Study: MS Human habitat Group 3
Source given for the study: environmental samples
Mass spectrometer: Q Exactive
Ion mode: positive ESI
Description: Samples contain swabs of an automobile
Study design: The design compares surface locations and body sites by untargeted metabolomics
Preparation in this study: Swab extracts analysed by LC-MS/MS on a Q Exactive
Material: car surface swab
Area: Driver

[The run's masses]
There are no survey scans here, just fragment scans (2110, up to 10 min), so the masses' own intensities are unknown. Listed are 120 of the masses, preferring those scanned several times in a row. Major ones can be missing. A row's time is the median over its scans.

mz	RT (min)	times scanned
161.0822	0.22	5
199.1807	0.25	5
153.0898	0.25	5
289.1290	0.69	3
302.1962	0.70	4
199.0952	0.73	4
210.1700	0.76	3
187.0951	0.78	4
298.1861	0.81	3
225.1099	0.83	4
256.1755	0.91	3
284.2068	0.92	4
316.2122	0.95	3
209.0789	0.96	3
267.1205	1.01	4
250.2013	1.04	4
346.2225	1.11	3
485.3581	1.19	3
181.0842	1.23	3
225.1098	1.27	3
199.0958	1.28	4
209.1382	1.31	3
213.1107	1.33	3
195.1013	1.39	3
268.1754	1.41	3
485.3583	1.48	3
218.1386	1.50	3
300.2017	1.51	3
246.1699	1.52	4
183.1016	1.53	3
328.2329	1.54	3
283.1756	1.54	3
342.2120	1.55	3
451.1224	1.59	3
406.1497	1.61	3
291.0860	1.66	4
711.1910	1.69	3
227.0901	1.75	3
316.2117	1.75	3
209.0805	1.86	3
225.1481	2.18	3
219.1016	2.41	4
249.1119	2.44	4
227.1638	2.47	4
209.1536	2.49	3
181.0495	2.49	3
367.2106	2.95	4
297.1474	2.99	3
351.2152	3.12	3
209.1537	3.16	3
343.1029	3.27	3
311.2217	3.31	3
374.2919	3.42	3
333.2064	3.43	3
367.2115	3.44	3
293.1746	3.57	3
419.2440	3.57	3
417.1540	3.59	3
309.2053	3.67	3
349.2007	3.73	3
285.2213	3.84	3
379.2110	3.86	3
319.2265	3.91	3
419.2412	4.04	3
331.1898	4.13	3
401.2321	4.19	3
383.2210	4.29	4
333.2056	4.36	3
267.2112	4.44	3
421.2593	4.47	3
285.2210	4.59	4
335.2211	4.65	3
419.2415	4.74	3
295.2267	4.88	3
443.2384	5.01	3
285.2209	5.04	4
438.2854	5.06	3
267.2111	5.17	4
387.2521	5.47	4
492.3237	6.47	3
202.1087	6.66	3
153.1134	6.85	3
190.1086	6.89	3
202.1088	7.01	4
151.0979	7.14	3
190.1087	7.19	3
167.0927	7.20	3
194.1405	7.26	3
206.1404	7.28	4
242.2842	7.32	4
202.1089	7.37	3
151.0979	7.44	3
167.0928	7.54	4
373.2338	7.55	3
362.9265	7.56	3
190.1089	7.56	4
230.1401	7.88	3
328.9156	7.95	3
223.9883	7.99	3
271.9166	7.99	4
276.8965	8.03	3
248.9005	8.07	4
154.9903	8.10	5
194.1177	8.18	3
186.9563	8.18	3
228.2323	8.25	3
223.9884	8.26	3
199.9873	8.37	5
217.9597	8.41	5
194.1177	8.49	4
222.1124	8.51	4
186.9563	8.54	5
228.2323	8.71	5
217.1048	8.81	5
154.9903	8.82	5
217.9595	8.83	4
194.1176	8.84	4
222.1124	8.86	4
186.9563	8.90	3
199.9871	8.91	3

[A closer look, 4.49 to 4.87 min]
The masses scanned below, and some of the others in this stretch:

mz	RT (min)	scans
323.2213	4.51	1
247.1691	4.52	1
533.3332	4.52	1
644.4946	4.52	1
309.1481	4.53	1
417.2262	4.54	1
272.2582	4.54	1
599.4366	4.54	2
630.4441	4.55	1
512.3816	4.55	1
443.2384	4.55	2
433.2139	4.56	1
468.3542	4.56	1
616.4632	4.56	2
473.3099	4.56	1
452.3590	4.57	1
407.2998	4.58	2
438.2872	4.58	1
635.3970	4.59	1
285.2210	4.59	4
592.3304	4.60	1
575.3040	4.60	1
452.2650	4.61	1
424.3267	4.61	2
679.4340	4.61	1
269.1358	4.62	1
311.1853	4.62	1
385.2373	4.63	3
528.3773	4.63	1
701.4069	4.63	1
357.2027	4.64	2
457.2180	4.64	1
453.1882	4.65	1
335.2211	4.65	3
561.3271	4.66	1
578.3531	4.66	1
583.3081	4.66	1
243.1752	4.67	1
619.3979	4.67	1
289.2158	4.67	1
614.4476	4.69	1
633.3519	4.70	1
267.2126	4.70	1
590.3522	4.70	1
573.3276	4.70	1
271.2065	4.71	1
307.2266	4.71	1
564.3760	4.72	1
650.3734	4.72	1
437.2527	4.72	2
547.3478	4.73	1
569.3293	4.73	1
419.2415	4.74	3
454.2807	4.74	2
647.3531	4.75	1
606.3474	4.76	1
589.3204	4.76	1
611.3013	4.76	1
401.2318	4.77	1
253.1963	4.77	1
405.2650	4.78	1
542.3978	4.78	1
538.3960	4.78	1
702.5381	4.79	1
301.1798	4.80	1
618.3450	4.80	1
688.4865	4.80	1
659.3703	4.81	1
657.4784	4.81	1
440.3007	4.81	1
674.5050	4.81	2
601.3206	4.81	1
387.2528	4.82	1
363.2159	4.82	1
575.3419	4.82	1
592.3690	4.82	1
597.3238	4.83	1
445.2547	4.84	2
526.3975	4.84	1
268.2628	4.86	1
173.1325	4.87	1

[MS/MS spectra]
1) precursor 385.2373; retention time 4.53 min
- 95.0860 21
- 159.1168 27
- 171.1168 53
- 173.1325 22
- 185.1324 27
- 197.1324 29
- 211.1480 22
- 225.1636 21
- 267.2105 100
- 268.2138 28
Composition C24H33O4+; not identified further. Estimated probability 1.00.
Peaks:
- 267.2105 C20H27+
- 225.1636 C17H21+
- 211.1480 C16H19+
- 197.1324 C15H17+
- 185.1324 C14H17+
- 173.1325 C13H17+
- 171.1168 C13H15+
- 159.1168 C12H15+
- 95.0860 C7H11+

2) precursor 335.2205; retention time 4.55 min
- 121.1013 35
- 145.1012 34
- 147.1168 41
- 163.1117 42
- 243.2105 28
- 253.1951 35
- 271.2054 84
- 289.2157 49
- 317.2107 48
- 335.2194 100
Level 3: C20H30O4 | [M+H]+ | C=CC1(C)CC(O)C2(CCC3C(C)(C(=O)O)CCCC3(C)C2=O)C1 or isomer. Class: Organic oxygen compounds > Organooxygen compounds.
Peaks:
- 335.2194 C20H31O4+ precursor
- 317.2107 C20H29O3+
- 289.2157 C19H29O2+
- 271.2054 C19H27O+
- 253.1951 C19H25+
- 243.2105 C18H27+
- 163.1117 C11H15O+
- 147.1168 C11H15+
- 145.1012 C11H13+
- 121.1013 C9H13+

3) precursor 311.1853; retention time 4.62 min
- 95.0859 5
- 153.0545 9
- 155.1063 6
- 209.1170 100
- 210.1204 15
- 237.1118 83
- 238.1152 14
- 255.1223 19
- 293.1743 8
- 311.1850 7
C17H27O5+; most likely C17H26O5 as [M+H]+. No structure assigned. Estimated probability 0.89.
Peaks:
- 311.1850 C17H27O5+ precursor
- 293.1743 C17H25O4+
- 255.1223 C13H19O5+
- 237.1118 C13H17O4+
- 209.1170 C12H17O3+
- 155.1063 C9H15O2+
- 153.0545 C8H9O3+
- 95.0859 C7H11+

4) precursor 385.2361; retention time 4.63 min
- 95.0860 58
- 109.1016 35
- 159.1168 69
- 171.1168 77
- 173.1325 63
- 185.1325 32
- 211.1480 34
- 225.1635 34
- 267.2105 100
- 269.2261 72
[M+H-H2O]+ of C24H34O5; a weak lead is Abiesadine f, CC(C)c1ccc2c(c1)C(O)CC1C(C)(COC(=O)CCC(=O)O)CCCC21C or something close to it. Estimated probability 0.50.
Structure candidates for C24H34O5 [M+H-H2O]+, most likely first:
- Abiesadine f, CC(C)c1ccc2c(c1)C(O)CC1C(C)(COC(=O)CCC(=O)O)CCCC21C: 0.14
- something else: 0.86
Peaks:
- 269.2261 C20H29+
- 267.2105 C20H27+
- 225.1635 C17H21+
- 211.1480 C16H19+
- 185.1325 C14H17+
- 173.1325 C13H17+
- 171.1168 C13H15+
- 159.1168 C12H15+
- 109.1016 C8H13+
- 95.0860 C7H11+

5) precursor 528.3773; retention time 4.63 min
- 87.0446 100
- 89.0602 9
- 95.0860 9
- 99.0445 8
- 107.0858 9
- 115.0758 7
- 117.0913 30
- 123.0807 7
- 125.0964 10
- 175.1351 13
By mass alone: 125.0964 C8H13O+, 123.0807 C8H11O+, 117.0913 C6H13O2+, 115.0758 C6H11O2+, 107.0858 C8H11+, 99.0445 C5H7O2+, 95.0860 C7H11+, 89.0602 C4H9O2+, 87.0446 C4H7O2+.

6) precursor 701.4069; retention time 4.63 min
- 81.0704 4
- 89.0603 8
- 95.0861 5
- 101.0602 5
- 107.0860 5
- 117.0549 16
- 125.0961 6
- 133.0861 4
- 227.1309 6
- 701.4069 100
By mass alone: 133.0861 C6H13O3+, 125.0961 C8H13O+, 117.0549 C5H9O3+, 107.0860 C8H11+, 101.0602 C5H9O2+, 95.0861 C7H11+, 89.0603 C4H9O2+, 81.0704 C6H9+. Commonly read as 133.0861 (polyethylene glycol unit), 89.0603 (polyethylene glycol unit), though other structures fit.

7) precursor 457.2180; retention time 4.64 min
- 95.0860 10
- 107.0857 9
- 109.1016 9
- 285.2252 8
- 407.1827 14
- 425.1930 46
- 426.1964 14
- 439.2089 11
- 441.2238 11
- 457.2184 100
Mass differences fit H2O to 439.2089, CH4O to 425.1930. By mass alone: 109.1016 C8H13+, 107.0857 C8H11+, 95.0860 C7H11+.

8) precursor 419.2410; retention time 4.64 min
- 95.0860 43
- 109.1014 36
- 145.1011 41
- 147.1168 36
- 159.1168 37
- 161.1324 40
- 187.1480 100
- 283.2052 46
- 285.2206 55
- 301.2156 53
By mass alone: 161.1324 C12H17+, 159.1168 C12H15+, 147.1168 C11H15+, 145.1011 C11H13+, 109.1014 C8H13+, 95.0860 C7H11+. Tentative formulas, best first: C24H35O6+ 0.30.

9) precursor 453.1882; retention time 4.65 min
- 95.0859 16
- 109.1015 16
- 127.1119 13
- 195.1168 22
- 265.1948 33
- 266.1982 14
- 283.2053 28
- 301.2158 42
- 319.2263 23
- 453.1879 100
Tentative composition C24H30NaO7+. Another ion of the same compound would help confirm this. Estimated probability 0.61.
Peaks:
- 453.1879 C24H30NaO7+ precursor
- 301.2158 C20H29O2+
- 283.2053 C20H27O+
- 265.1948 C20H25+
- 195.1168 C15H15+
- 127.1119 C8H15O+
- 109.1015 C8H13+
- 95.0859 C7H11+

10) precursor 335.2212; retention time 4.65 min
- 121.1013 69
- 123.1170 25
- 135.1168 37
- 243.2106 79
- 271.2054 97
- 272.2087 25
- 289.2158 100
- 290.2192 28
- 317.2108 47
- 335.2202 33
Composition C20H31O4+; not identified further. Estimated probability 1.00.
Peaks:
- 335.2202 C20H31O4+ precursor
- 317.2108 C20H29O3+
- 289.2158 C19H29O2+
- 271.2054 C19H27O+
- 243.2106 C18H27+
- 135.1168 C10H15+
- 123.1170 C9H15+
- 121.1013 C9H13+

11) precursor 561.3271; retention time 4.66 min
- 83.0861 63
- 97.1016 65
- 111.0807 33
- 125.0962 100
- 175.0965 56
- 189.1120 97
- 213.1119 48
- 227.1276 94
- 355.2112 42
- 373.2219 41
Tentative composition C28H49O11+.
Peaks:
- 373.2219 C19H33O7+
- 355.2112 C19H31O6+
- 227.1276 C12H19O4+
- 213.1119 C11H17O4+
- 189.1120 C9H17O4+
- 175.0965 C8H15O4+
- 125.0962 C8H13O+
- 111.0807 C7H11O+
- 97.1016 C7H13+
- 83.0861 C6H11+

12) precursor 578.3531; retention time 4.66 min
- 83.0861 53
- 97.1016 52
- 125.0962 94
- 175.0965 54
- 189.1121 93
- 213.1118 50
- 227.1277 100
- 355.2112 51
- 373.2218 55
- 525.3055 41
Tentative composition C28H52NO11+.
Peaks:
- 525.3055 C28H45O9+
- 373.2218 C19H33O7+
- 355.2112 C19H31O6+
- 227.1277 C12H19O4+
- 213.1118 C11H17O4+
- 189.1121 C9H17O4+
- 175.0965 C8H15O4+
- 125.0962 C8H13O+
- 97.1016 C7H13+
- 83.0861 C6H11+

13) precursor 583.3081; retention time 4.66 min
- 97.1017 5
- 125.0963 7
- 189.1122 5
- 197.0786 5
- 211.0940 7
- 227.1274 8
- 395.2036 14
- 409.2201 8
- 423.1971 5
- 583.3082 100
Tentative composition C28H48NaO11+. Estimated probability 0.57.
Peaks:
- 583.3082 C28H48NaO11+ precursor
- 409.2201 C20H34NaO7+
- 395.2036 C19H32NaO7+
- 227.1274 C12H19O4+
- 211.0940 C9H16NaO4+
- 197.0786 C8H14NaO4+
- 189.1122 C9H17O4+
- 125.0963 C8H13O+
- 97.1017 C7H13+

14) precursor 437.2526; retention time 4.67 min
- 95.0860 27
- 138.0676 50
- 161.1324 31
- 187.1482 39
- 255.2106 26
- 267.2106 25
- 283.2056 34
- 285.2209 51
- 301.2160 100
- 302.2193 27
Tentative composition C24H37O7+. Estimated probability 0.86.
Peaks:
- 301.2160 C20H29O2+
- 285.2209 C20H29O+
- 283.2056 C20H27O+
- 267.2106 C20H27+
- 255.2106 C19H27+
- 187.1482 C14H19+
- 161.1324 C12H17+
- 138.0676 C8H10O2+•
- 95.0860 C7H11+

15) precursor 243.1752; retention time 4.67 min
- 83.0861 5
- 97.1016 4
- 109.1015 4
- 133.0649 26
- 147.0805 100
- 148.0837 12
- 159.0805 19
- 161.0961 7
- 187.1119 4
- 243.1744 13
Composition C17H23O+; not identified further. Estimated probability 1.00.
Peaks:
- 243.1744 C17H23O+ precursor
- 187.1119 C13H15O+
- 161.0961 C11H13O+
- 159.0805 C11H11O+
- 147.0805 C10H11O+
- 133.0649 C9H9O+
- 109.1015 C8H13+
- 83.0861 C6H11+

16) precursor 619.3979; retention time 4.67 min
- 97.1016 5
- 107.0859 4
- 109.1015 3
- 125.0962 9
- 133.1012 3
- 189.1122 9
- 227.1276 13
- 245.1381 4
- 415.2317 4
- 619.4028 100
By mass alone: 133.1012 C10H13+, 125.0962 C8H13O+, 109.1015 C8H13+, 107.0859 C8H11+, 97.1016 C7H13+.

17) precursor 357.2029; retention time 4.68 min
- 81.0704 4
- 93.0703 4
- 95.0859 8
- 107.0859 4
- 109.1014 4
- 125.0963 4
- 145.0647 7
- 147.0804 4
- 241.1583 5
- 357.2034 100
Appears at about the same time as scan 2, and the two masses fit one molecule, C20H30O4, as [M+H]+ there and [M+Na]+ here. So this ion is probably C20H30NaO4+.
Peaks:
- 357.2034 C20H30NaO4+ precursor
- 241.1583 C17H21O+
- 147.0804 C10H11O+
- 145.0647 C10H9O+
- 125.0963 C8H13O+
- 109.1014 C8H13+
- 107.0859 C8H11+
- 95.0859 C7H11+
- 93.0703 C7H9+
- 81.0704 C6H9+

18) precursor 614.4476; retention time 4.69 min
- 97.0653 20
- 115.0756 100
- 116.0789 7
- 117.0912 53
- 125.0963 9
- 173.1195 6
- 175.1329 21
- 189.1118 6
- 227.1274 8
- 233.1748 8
C30H64NO11+; most likely C30H60O11 as [M+NH4]+. No structure assigned. Estimated probability 0.92. Likely class: Organooxygen compounds.
Structure candidates for C30H60O11 [M+NH4]+, most likely first:
- CC(O)COC(C)COC(C)COC(C)COC(C)COC(C)COC(C)COC(C)COC(C)COCC1CO1 (in silico): 0.14
- CC(CO)OCC(C)OCC(C)OCC(C)OCC(C)OCC(C)OCC(C)OCC(C)OCC(C)OCC1CO1 (in silico): 0.03
- something else: 0.83
Peaks:
- 233.1748 C12H25O4+
- 227.1274 C12H19O4+
- 189.1118 C9H17O4+
- 175.1329 C9H19O3+
- 125.0963 C8H13O+
- 117.0912 C6H13O2+
- 115.0756 C6H11O2+
- 97.0653 C6H9O+

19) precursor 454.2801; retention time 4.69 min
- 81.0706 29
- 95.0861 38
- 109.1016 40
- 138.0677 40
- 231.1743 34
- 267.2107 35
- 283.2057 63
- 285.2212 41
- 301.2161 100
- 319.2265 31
Tentative composition C24H40NO7+. Another ion of the same compound would help confirm this. Estimated probability 0.73.
Peaks:
- 319.2265 C20H31O3+
- 301.2161 C20H29O2+
- 285.2212 C20H29O+
- 231.1743 C16H23O+
- 138.0677 C8H10O2+•
- 109.1016 C8H13+
- 95.0861 C7H11+
- 81.0706 C6H9+

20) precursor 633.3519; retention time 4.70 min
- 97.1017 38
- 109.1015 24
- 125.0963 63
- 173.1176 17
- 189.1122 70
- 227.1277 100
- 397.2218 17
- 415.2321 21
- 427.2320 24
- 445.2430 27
By mass alone: 173.1176 C9H17O3+, 125.0963 C8H13O+, 109.1015 C8H13+, 97.1017 C7H13+.

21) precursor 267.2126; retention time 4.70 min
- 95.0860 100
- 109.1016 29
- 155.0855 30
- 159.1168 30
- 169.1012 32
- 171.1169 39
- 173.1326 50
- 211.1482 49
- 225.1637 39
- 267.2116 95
By mass alone: 173.1326 C13H17+, 171.1169 C13H15+, 169.1012 C13H13+, 159.1168 C12H15+, 155.0855 C12H11+, 109.1016 C8H13+, 95.0860 C7H11+.

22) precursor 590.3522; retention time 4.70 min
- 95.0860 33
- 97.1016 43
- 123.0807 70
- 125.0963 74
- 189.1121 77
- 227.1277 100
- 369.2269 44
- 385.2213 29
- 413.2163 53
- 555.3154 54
Tentative composition C29H52NO11+. Estimated probability 0.67.
Peaks:
- 555.3154 C29H47O10+
- 413.2163 C21H33O8+
- 385.2213 C20H33O7+
- 369.2269 C20H33O6+
- 227.1277 C12H19O4+
- 189.1121 C9H17O4+
- 125.0963 C8H13O+
- 123.0807 C8H11O+
- 97.1016 C7H13+
- 95.0860 C7H11+

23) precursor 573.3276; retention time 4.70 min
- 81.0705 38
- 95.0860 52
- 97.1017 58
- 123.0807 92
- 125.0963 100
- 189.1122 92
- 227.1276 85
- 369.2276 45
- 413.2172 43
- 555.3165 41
Mass differences fit H2O to 555.3165. Tentative formulas, best first: C29H49O11+ 0.80. Assuming C29H49O11+: assigned ions: 555.3165 C29H47O10+, 413.2172 C21H33O8+, 369.2276 C20H33O6+, 227.1276 C12H19O4+, 189.1122 C9H17O4+, 125.0963 C8H13O+, 123.0807 C8H11O+, 97.1017 C7H13+, 95.0860 C7H11+, 81.0705 C6H9+.

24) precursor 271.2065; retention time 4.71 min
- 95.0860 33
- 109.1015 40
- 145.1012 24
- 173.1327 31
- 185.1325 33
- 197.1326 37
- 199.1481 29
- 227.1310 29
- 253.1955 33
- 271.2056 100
Composition C19H27O+; not identified further. Estimated probability 1.00.
Peaks:
- 271.2056 C19H27O+ precursor
- 253.1955 C19H25+
- 199.1481 C15H19+
- 197.1326 C15H17+
- 185.1325 C14H17+
- 173.1327 C13H17+
- 145.1012 C11H13+
- 109.1015 C8H13+
- 95.0860 C7H11+

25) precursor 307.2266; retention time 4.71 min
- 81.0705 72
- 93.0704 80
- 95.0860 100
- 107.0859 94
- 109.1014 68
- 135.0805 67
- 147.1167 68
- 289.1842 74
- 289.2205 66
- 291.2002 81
C19H31O3+; most likely C19H30O3 as [M+H]+. No structure assigned. Estimated probability 0.80.
Peaks:
- 147.1167 C11H15+
- 135.0805 C9H11O+
- 109.1014 C8H13+
- 107.0859 C8H11+
- 95.0860 C7H11+
- 93.0704 C7H9+
- 81.0705 C6H9+

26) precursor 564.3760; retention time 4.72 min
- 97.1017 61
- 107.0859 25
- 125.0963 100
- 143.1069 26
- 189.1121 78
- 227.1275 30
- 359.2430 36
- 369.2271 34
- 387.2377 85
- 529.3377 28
C28H54NO10+; most likely C28H50O10 as [M+NH4]+. No structure assigned. Estimated probability 0.96.
Peaks:
- 529.3377 C28H49O9+
- 387.2377 C20H35O7+
- 359.2430 C19H35O6+
- 227.1275 C12H19O4+
- 189.1121 C9H17O4+
- 143.1069 C8H15O2+
- 125.0963 C8H13O+
- 107.0859 C8H11+
- 97.1017 C7H13+

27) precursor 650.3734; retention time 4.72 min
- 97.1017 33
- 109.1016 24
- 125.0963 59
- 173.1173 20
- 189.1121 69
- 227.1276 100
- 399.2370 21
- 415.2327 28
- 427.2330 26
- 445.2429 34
Tentative composition C31H56NO13+.
Peaks:
- 445.2429 C22H37O9+
- 427.2330 C22H35O8+
- 415.2327 C21H35O8+
- 399.2370 C21H35O7+
- 227.1276 C12H19O4+
- 189.1121 C9H17O4+
- 173.1173 C9H17O3+
- 125.0963 C8H13O+
- 109.1016 C8H13+
- 97.1017 C7H13+

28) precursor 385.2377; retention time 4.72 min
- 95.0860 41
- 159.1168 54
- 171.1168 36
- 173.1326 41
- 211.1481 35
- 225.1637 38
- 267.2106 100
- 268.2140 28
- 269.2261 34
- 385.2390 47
[M+H-H2O]+ of C24H34O5; a weak lead is Abiesadine f, CC(C)c1ccc2c(c1)C(O)CC1C(C)(COC(=O)CCC(=O)O)CCCC21C or something close to it. Estimated probability 0.50.
Structure candidates for C24H34O5 [M+H-H2O]+, most likely first:
- Abiesadine f, CC(C)c1ccc2c(c1)C(O)CC1C(C)(COC(=O)CCC(=O)O)CCCC21C: 0.14
- something else: 0.86
Peaks:
- 385.2390 C24H33O4+ precursor
- 269.2261 C20H29+
- 267.2106 C20H27+
- 225.1637 C17H21+
- 211.1481 C16H19+
- 173.1326 C13H17+
- 171.1168 C13H15+
- 159.1168 C12H15+
- 95.0860 C7H11+

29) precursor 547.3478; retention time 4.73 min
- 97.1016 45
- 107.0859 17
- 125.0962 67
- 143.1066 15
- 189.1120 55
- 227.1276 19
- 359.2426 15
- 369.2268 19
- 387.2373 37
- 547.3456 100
Elutes with scan 26, and together they fit one molecule, C28H50O10, as [M+NH4]+ there and [M+H]+ here. That would make the ion C28H51O10+.
Peaks:
- 547.3456 C28H51O10+ precursor
- 387.2373 C20H35O7+
- 369.2268 C20H33O6+
- 359.2426 C19H35O6+
- 227.1276 C12H19O4+
- 189.1120 C9H17O4+
- 143.1066 C8H15O2+
- 125.0962 C8H13O+
- 107.0859 C8H11+
- 97.1016 C7H13+

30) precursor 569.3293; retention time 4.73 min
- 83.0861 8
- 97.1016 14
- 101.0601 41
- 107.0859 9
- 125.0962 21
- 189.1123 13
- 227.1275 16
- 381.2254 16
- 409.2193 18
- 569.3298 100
Comes out with scan 26, and together they fit one molecule, C28H50O10, as [M+NH4]+ there and [M+Na]+ here. That would make the ion C28H50NaO10+.
Peaks:
- 569.3298 C28H50NaO10+ precursor
- 409.2193 C20H34NaO7+
- 381.2254 C19H34NaO6+
- 227.1275 C12H19O4+
- 189.1123 C9H17O4+
- 125.0962 C8H13O+
- 107.0859 C8H11+
- 101.0601 C5H9O2+
- 97.1016 C7H13+
- 83.0861 C6H11+

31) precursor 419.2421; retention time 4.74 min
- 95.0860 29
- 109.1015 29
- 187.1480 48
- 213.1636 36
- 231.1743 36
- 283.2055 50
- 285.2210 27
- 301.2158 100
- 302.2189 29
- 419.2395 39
Tentative composition C24H35O6+. Another ion of the same compound would help confirm this. Estimated probability 0.81.
Peaks:
- 419.2395 C24H35O6+ precursor
- 301.2158 C20H29O2+
- 285.2210 C20H29O+
- 283.2055 C20H27O+
- 231.1743 C16H23O+
- 213.1636 C16H21+
- 187.1480 C14H19+
- 109.1015 C8H13+
- 95.0860 C7H11+

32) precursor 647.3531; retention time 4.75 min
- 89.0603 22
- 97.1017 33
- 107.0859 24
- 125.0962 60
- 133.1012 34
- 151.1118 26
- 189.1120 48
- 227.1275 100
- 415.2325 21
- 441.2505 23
By mass alone: 151.1118 C10H15O+, 133.1012 C10H13+, 125.0962 C8H13O+, 107.0859 C8H11+, 97.1017 C7H13+, 89.0603 C4H9O2+. Commonly read as 89.0603 (polyethylene glycol unit), though other structures fit. Tentative formulas, best first: C34H51N2O10+ 0.18; C32H56O11P+ 0.09.

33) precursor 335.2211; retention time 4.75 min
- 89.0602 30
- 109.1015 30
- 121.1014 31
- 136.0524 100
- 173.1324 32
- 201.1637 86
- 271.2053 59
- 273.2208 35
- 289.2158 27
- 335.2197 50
C20H31O4+; most likely C20H30O4 as [M+H]+. No structure assigned. Estimated probability 0.96.
Peaks:
- 335.2197 C20H31O4+ precursor
- 289.2158 C19H29O2+
- 273.2208 C19H29O+
- 271.2053 C19H27O+
- 201.1637 C15H21+
- 173.1324 C13H17+
- 136.0524 C8H8O2+•
- 121.1014 C9H13+
- 109.1015 C8H13+

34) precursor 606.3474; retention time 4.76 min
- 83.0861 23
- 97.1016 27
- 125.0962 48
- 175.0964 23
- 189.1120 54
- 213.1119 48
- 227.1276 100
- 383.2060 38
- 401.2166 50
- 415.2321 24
Tentative composition C29H52NO12+.
Peaks:
- 415.2321 C21H35O8+
- 401.2166 C20H33O8+
- 383.2060 C20H31O7+
- 227.1276 C12H19O4+
- 213.1119 C11H17O4+
- 189.1120 C9H17O4+
- 175.0964 C8H15O4+
- 125.0962 C8H13O+
- 97.1016 C7H13+
- 83.0861 C6H11+

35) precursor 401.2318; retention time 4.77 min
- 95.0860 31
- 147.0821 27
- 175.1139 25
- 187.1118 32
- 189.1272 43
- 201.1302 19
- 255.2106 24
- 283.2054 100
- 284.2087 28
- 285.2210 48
[M+H]+ of C24H32O5; a weak lead is Abiesadine q, CC(C)c1ccc2c(c1)C(=O)CC1C(C)(COC(=O)CCC(=O)O)CCCC21C or something close to it. Estimated probability 0.51.
Structure candidates for C24H32O5 [M+H]+, most likely first:
- Abiesadine q, CC(C)c1ccc2c(c1)C(=O)CC1C(C)(COC(=O)CCC(=O)O)CCCC21C: 0.26
- something else: 0.74
Peaks:
- 285.2210 C20H29O+
- 283.2054 C20H27O+
- 255.2106 C19H27+
- 189.1272 C13H17O+
- 187.1118 C13H15O+
- 95.0860 C7H11+

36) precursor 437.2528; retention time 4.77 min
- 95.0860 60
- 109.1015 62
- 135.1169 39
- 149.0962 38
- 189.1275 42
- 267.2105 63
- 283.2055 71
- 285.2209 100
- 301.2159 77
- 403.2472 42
Tentative composition C24H37O7+. Estimated probability 0.86.
Peaks:
- 301.2159 C20H29O2+
- 285.2209 C20H29O+
- 283.2055 C20H27O+
- 267.2105 C20H27+
- 189.1275 C13H17O+
- 149.0962 C10H13O+
- 135.1169 C10H15+
- 109.1015 C8H13+
- 95.0860 C7H11+

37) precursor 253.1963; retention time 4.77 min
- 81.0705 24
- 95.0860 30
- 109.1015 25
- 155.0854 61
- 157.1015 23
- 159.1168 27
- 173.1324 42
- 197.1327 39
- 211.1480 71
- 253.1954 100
Composition C19H25+; not identified further. Estimated probability 1.00.
Peaks:
- 253.1954 C19H25+ precursor
- 211.1480 C16H19+
- 197.1327 C15H17+
- 173.1324 C13H17+
- 159.1168 C12H15+
- 157.1015 C12H13+
- 155.0854 C12H11+
- 109.1015 C8H13+
- 95.0860 C7H11+
- 81.0705 C6H9+

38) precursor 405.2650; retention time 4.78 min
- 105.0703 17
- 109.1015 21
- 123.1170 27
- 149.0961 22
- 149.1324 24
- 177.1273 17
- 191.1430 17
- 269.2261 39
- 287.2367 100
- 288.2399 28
Composition C24H37O5+; not identified further. Estimated probability 1.00.
Peaks:
- 287.2367 C20H31O+
- 269.2261 C20H29+
- 191.1430 C13H19O+
- 177.1273 C12H17O+
- 149.1324 C11H17+
- 149.0961 C10H13O+
- 123.1170 C9H15+
- 109.1015 C8H13+
- 105.0703 C8H9+

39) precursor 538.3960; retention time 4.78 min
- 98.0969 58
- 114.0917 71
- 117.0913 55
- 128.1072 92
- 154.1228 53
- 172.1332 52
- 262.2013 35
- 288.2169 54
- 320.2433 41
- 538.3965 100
By mass alone: 172.1332 C9H18NO2+, 154.1228 C9H16NO+, 128.1072 C7H14NO+, 117.0913 C6H13O2+, 114.0917 C6H12NO+, 98.0969 C6H12N+. Tentative formulas, best first: C27H56NO9+ 0.22.

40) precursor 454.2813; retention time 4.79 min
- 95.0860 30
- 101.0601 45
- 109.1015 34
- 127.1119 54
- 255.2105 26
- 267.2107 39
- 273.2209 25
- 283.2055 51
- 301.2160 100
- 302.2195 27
By mass alone: 127.1119 C8H15O+, 109.1015 C8H13+, 101.0601 C5H9O2+, 95.0860 C7H11+.

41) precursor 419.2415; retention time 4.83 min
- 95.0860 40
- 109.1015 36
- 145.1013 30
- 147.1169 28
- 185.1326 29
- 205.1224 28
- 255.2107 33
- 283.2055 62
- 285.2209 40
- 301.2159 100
Tentative formulas, best first: C24H35O6+ 0.74. Assuming C24H35O6+: fragment formulas: 301.2159 C20H29O2+, 285.2209 C20H29O+, 283.2055 C20H27O+, 255.2107 C19H27+, 205.1224 C13H17O2+, 185.1326 C14H17+, 147.1169 C11H15+, 145.1013 C11H13+, 109.1015 C8H13+, 95.0860 C7H11+.

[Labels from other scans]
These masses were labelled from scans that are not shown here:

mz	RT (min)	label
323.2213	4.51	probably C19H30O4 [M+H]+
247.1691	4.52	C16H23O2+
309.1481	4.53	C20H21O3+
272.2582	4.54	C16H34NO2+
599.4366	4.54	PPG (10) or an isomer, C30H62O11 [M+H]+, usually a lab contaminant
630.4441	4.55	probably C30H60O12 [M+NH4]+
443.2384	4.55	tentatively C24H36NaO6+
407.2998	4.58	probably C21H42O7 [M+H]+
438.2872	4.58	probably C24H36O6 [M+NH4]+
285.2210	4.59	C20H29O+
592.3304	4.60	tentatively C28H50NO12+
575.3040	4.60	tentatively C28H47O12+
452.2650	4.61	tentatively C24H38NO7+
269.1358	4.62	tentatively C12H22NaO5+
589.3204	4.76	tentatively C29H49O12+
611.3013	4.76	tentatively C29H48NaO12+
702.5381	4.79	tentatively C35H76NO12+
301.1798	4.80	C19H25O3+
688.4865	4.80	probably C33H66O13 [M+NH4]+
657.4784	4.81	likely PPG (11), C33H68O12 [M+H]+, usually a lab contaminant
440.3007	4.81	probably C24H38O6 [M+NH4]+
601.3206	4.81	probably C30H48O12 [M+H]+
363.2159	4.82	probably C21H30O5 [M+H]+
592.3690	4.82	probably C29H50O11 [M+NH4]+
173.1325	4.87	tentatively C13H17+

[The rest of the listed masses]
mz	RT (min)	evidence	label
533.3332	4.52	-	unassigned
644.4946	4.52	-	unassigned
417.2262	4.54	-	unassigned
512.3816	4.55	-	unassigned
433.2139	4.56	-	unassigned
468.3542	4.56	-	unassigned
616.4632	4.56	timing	probably [M+NH4]+ of the molecule that gives 599.4366 (PPG (10) or an isomer), usually a lab contaminant
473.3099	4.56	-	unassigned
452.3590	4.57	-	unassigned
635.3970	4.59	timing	probably [M+Na]+ of the molecule that gives 630.4441 (C30H60O12)
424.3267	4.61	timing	probably [M+NH4]+ of the molecule that gives 407.2998 (C21H42O7)
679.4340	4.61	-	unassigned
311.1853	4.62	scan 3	probably C17H26O5 [M+H]+
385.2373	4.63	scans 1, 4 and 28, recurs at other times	tentatively Abiesadine f or an isomer, C24H34O5 [M+H-H2O]+ (perhaps background, or a peak's tail)
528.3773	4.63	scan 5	unassigned
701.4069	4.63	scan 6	unassigned
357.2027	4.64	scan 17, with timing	probably [M+Na]+ of the molecule that gives 335.2211 (C20H30O4)
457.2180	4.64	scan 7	unassigned
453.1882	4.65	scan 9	tentatively C24H30NaO7+
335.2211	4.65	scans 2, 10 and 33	tentatively C=CC1(C)CC(O)C2(CCC3C(C)(C(=O)O)CCCC3(C)C2=O)C1 or an isomer, C20H30O4 [M+H]+
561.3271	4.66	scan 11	tentatively C28H49O11+
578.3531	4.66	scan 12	tentatively C28H52NO11+
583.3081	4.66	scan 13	tentatively C28H48NaO11+
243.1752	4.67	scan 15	C17H23O+
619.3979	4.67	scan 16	unassigned
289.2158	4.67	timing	probably [M+H-H2O]+ of the molecule that gives 307.2266 (C19H30O3)
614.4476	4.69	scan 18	probably C30H60O11 [M+NH4]+
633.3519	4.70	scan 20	unassigned
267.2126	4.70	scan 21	unassigned
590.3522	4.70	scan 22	tentatively C29H52NO11+
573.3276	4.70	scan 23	unassigned
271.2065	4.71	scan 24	C19H27O+
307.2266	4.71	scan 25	probably C19H30O3 [M+H]+
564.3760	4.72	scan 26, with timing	probably [M+NH4]+ of the molecule that gives 547.3478 (C28H50O10)
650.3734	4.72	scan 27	tentatively C31H56NO13+
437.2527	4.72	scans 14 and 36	tentatively C24H37O7+
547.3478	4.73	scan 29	probably C28H50O10 [M+H]+
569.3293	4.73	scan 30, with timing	probably [M+Na]+ of the molecule that gives 547.3478 (C28H50O10)
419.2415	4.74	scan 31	tentatively C24H35O6+
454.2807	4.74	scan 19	tentatively C24H40NO7+
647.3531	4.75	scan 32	unassigned
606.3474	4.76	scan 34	tentatively C29H52NO12+
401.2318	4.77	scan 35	tentatively Abiesadine q or an isomer, C24H32O5 [M+H]+
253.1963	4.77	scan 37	C19H25+
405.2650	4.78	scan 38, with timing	probably [M+H-H2O]+ of the molecule that gives 440.3007 (C24H38O6)
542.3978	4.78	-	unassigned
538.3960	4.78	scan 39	unassigned
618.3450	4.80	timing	probably [M+NH4]+ of the molecule that gives 601.3206 (C30H48O12)
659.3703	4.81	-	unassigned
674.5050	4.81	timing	probably [M+NH4]+ of the molecule that gives 657.4784 (likely PPG (11)), usually a lab contaminant
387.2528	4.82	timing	probably [M+H-2H2O]+ of the molecule that gives 440.3007 (C24H38O6)
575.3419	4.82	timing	probably [M+H]+ of the molecule that gives 592.3690 (C29H50O11)
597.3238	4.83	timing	probably [M+Na]+ of the molecule that gives 592.3690 (C29H50O11)
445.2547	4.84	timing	probably [M+Na]+ of the molecule that gives 440.3007 (C24H38O6)
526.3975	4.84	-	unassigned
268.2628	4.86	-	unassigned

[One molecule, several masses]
- At 4.54 min, 2 masses probably come from one molecule, PPG (10) or an isomer (C30H62O11), usually a lab contaminant: 599.4366 [M+H]+ and 616.4632 [M+NH4]+.
- At 4.55 min, 2 masses probably come from one molecule, C30H60O12: 630.4441 [M+NH4]+ and 635.3970 [M+Na]+.
- At 4.58 min, 2 masses probably come from one molecule, C21H42O7: 407.2998 [M+H]+ and 424.3267 [M+NH4]+.
- At 4.65 min, 2 masses probably come from one molecule, tentatively C=CC1(C)CC(O)C2(CCC3C(C)(C(=O)O)CCCC3(C)C2=O)C1 or an isomer (C20H30O4): 335.2211 [M+H]+ and 357.2027 [M+Na]+.
- At 4.71 min, 2 masses probably come from one molecule, C19H30O3: 307.2266 [M+H]+ and 289.2158 [M+H-H2O]+.
- At 4.73 min, 3 masses probably come from one molecule, C28H50O10: 547.3478 [M+H]+, 569.3293 [M+Na]+ and 564.3760 [M+NH4]+.
- At 4.81 min, 2 masses probably come from one molecule, likely PPG (11) (C33H68O12), usually a lab contaminant: 657.4784 [M+H]+ and 674.5050 [M+NH4]+.
- At 4.81 min, 4 masses probably come from one molecule, C24H38O6: 440.3007 [M+NH4]+, 445.2547 [M+Na]+, 405.2650 [M+H-H2O]+ and 387.2528 [M+H-2H2O]+.
- At 4.81 min, 2 masses probably come from one molecule, C30H48O12: 601.3206 [M+H]+ and 618.3450 [M+NH4]+.
- At 4.82 min, 3 masses probably come from one molecule, C29H50O11: 592.3690 [M+NH4]+, 575.3419 [M+H]+ and 597.3238 [M+Na]+.